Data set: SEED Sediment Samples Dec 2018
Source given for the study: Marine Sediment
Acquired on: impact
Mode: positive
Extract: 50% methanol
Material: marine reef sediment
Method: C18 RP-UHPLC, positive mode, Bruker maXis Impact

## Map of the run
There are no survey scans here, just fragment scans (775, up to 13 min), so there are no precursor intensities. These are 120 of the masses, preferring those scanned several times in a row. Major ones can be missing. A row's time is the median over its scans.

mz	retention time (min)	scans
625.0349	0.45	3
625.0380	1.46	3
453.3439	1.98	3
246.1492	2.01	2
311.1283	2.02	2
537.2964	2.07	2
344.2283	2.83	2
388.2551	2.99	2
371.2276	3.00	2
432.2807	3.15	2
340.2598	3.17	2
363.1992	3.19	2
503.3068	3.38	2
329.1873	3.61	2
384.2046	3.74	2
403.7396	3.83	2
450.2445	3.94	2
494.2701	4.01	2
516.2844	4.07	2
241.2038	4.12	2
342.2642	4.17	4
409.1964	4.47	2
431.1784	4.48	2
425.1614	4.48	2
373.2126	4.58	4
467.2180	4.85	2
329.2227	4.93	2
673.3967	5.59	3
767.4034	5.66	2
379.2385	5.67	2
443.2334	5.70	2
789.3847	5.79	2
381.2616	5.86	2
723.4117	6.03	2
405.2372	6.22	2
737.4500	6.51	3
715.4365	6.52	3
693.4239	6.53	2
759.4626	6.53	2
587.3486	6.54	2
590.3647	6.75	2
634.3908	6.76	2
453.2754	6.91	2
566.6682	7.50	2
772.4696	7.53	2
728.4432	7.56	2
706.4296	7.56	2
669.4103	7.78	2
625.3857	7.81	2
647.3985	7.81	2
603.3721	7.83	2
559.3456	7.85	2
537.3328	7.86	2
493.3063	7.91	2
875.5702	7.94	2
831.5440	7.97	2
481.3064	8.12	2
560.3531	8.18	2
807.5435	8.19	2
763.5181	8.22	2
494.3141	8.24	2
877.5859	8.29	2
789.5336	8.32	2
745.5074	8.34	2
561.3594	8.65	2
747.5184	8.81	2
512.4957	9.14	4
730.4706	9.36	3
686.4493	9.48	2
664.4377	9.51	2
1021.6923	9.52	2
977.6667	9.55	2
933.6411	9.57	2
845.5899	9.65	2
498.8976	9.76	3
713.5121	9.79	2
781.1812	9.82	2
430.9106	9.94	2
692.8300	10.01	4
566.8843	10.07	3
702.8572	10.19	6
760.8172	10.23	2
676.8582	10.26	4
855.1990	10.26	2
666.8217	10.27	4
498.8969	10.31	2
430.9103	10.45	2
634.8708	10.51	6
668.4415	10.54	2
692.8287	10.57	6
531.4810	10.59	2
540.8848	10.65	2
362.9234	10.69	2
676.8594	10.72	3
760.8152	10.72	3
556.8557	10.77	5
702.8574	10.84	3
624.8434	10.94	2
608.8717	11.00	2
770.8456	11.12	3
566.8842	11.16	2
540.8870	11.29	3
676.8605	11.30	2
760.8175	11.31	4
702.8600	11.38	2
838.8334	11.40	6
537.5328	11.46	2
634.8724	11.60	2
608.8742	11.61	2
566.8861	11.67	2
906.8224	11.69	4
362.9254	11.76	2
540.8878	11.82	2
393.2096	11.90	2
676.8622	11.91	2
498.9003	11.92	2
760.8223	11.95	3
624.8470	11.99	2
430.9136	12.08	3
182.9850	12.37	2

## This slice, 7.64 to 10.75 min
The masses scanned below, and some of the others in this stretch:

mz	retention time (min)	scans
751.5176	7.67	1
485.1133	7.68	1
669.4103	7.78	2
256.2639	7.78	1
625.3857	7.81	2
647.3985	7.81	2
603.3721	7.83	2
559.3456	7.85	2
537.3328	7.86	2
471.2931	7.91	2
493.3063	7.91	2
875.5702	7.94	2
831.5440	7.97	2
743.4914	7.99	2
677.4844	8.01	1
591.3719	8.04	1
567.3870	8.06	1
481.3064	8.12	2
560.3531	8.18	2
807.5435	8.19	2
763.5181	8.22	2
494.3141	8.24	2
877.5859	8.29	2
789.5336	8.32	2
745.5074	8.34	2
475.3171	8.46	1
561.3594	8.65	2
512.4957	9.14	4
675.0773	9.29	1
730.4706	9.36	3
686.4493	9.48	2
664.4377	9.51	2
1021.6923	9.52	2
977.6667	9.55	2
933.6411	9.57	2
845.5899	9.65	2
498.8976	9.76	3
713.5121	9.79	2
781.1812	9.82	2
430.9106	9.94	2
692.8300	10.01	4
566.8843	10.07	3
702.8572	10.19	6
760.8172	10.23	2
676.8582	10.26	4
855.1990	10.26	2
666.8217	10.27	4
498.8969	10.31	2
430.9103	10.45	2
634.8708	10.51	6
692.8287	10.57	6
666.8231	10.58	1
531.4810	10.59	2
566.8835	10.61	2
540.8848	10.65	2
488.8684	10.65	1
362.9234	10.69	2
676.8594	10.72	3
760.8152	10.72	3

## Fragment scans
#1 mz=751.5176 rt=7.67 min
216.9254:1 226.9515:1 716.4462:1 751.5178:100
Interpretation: The ion is C37H76NaO13+. This ion alone may not settle the call.

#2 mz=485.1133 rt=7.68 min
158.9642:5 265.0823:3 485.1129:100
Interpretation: Best ion formula, uncertain: C23H21F3N2NaO3S+. This ion alone may not settle the call. (p = 0.83)

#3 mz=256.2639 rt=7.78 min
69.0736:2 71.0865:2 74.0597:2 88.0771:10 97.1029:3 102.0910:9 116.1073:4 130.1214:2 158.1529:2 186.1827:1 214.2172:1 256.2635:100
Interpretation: The ion is C16H34NO+. This scan alone may not settle the call.

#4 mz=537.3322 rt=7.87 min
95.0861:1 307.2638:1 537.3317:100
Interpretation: Fragments: 307.2638 C20H35O2+, 95.0861 C7H11+. Best ion formula, uncertain: C32H45N2O5+. (p = 0.54)

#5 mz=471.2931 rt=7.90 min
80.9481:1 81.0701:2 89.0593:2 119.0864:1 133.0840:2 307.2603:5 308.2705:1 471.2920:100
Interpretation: Best ion formula, uncertain: C25H43O8+. This scan alone may not settle the call.

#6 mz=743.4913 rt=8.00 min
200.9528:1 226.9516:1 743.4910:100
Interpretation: The ion is C38H72NaO12+. This ion alone may not settle the call.

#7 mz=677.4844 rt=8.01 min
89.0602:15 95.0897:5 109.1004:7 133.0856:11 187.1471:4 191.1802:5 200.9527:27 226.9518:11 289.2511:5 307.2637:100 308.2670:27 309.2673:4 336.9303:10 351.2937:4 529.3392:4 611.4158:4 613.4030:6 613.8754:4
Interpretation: By mass alone: 133.0856 C6H13O3+, 109.1004 C8H13+, 89.0602 C4H9O2+.

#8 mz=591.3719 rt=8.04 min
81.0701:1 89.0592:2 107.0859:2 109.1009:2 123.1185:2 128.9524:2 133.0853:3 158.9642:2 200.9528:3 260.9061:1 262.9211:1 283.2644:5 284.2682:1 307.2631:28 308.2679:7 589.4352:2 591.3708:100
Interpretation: By mass alone: 109.1009 C8H13+, 107.0859 C8H11+, 89.0592 C4H9O2+.

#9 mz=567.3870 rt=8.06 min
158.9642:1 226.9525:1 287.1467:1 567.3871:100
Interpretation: Ion C30H56NaO8+, likely [M+Na]+ of C30H56O8; structure open.

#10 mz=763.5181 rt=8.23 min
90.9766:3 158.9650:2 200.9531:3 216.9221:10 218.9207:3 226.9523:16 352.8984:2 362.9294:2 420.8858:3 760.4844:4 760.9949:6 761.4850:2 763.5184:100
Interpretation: Best ion formula, uncertain: C38H76NaO13+. This scan alone may not settle the call.

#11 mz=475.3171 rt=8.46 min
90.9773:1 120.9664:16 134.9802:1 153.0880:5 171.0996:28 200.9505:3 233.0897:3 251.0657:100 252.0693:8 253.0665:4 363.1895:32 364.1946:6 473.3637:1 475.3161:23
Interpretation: Fragment formulas: 363.1895 C15H33NaO6P+, 251.0657 C7H17NaO6P+, 171.0996 C7H16NaO3+. Ion C23H49NaO6P+, likely [M+Na]+ of C23H49O6P; structure open. (p = 0.79)

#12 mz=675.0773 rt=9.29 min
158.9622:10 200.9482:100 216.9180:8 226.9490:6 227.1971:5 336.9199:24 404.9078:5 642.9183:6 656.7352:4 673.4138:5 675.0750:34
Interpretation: Likely inorganic or metal-containing ion. (p = 0.80)

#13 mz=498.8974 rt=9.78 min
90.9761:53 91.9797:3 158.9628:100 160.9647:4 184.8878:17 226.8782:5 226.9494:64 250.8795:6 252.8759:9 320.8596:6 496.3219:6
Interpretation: Likely salt cluster ion. (p = 0.96)

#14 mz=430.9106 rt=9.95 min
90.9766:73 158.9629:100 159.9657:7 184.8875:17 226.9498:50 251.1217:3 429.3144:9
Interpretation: Likely salt cluster ion. (p = 0.80)

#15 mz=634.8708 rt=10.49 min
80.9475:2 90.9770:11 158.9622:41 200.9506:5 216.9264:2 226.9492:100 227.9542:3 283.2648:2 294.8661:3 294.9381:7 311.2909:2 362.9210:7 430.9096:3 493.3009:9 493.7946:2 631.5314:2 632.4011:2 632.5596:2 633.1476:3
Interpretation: Likely inorganic or metal-containing ion. (p = 0.80)

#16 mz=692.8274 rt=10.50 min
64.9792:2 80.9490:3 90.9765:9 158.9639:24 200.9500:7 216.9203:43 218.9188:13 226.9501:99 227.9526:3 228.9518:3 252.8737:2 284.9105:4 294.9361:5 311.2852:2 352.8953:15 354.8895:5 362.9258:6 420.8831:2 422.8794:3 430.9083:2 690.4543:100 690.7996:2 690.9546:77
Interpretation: Likely inorganic or metal-containing ion. (p = 0.80)

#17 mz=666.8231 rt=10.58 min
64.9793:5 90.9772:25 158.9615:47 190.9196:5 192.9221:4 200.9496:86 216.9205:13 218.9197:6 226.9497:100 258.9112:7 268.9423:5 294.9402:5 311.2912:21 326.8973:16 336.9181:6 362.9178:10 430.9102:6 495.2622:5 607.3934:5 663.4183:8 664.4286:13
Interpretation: Likely inorganic or metal-containing ion. (p = 0.80)

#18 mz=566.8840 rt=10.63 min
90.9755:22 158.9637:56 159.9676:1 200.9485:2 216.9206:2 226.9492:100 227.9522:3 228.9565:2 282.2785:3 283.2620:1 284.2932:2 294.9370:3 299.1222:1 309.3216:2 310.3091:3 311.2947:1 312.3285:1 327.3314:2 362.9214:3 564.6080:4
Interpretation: Likely salt cluster ion. (p = 0.80)

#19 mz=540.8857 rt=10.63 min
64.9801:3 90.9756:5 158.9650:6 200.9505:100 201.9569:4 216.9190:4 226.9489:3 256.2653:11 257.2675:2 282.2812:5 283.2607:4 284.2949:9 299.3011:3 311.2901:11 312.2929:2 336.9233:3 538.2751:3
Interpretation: Likely inorganic or metal-containing ion. (p = 0.80)

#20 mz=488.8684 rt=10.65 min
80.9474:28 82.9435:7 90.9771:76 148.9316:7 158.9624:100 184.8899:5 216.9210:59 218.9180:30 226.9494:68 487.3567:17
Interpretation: Likely inorganic or metal-containing ion. (p = 0.80)

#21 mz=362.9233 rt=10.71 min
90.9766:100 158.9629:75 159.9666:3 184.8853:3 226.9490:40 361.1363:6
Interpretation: Likely salt cluster ion. (p = 0.80)

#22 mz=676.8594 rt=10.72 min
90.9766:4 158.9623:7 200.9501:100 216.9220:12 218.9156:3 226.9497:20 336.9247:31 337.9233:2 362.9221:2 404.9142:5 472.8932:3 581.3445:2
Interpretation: Likely inorganic or metal-containing ion. (p = 0.80)

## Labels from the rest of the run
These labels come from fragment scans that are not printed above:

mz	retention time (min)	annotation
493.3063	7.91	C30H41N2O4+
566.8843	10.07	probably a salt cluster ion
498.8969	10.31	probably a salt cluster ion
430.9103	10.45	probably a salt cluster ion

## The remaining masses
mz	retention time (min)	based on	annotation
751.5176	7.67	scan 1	probably C37H76NaO13+
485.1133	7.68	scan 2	tentatively C23H21F3N2NaO3S+
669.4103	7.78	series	likely a PEG-type polymer or detergent, in a series with steps of C2H4O
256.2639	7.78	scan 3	probably C16H34NO+
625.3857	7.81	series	likely a PEG-type polymer or detergent, in a series with steps of C2H4O
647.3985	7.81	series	likely a PEG-type polymer or detergent, in a series with steps of C2H4O
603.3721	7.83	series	likely a PEG-type polymer or detergent, in a series with steps of C2H4O
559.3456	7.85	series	likely a PEG-type polymer or detergent, in a series with steps of C2H4O
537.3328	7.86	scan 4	tentatively C32H45N2O5+
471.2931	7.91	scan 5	tentatively C25H43O8+, in a PEG-type series, so probably a contaminant
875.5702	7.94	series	likely a PEG-type polymer or detergent, in a series with steps of C2H4O
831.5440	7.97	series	likely a PEG-type polymer or detergent, in a series with steps of C2H4O
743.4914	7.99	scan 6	probably C38H72NaO12+, in a PEG-type series, so probably a contaminant
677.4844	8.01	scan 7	unknown
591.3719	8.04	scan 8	unknown
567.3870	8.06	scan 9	probably C30H56O8 [M+Na]+
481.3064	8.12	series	likely a PEG-type polymer or detergent, in a series with steps of C2H4O
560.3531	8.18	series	likely a PEG-type polymer or detergent, in a series with steps of C2H4O
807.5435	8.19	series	likely a PEG-type polymer or detergent, in a series with steps of C2H4O
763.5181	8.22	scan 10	tentatively C38H76NaO13+, in a PEG-type series, so probably a contaminant
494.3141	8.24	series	likely a PEG-type polymer or detergent, in a series with steps of C2H4O
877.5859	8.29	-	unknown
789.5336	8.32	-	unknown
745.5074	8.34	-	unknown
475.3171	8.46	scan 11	probably C23H49O6P [M+Na]+
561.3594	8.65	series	likely a PEG-type polymer or detergent, in a series with steps of C2H4O
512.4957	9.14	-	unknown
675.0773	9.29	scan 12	probably an inorganic or metal-containing ion
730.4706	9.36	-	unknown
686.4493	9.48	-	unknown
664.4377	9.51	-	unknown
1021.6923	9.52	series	likely a PEG-type polymer or detergent, in a series with steps of C2H4O
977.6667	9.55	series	likely a PEG-type polymer or detergent, in a series with steps of C2H4O
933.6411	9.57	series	likely a PEG-type polymer or detergent, in a series with steps of C2H4O
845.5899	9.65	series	likely a PEG-type polymer or detergent, in a series with steps of C2H4O
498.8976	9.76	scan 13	probably a salt cluster ion
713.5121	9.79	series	likely a PEG-type polymer or detergent, in a series with steps of C2H4O
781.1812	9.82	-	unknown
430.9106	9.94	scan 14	probably a salt cluster ion
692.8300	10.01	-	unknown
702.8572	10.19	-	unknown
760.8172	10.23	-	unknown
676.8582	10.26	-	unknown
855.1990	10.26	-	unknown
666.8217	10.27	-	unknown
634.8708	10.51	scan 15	probably an inorganic or metal-containing ion
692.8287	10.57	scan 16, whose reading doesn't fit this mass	unknown
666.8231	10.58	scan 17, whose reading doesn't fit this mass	unknown
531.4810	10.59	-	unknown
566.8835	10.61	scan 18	probably a salt cluster ion
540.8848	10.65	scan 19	probably an inorganic or metal-containing ion
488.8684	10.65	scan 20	probably an inorganic or metal-containing ion
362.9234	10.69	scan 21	probably a salt cluster ion
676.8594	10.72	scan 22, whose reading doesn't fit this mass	unknown
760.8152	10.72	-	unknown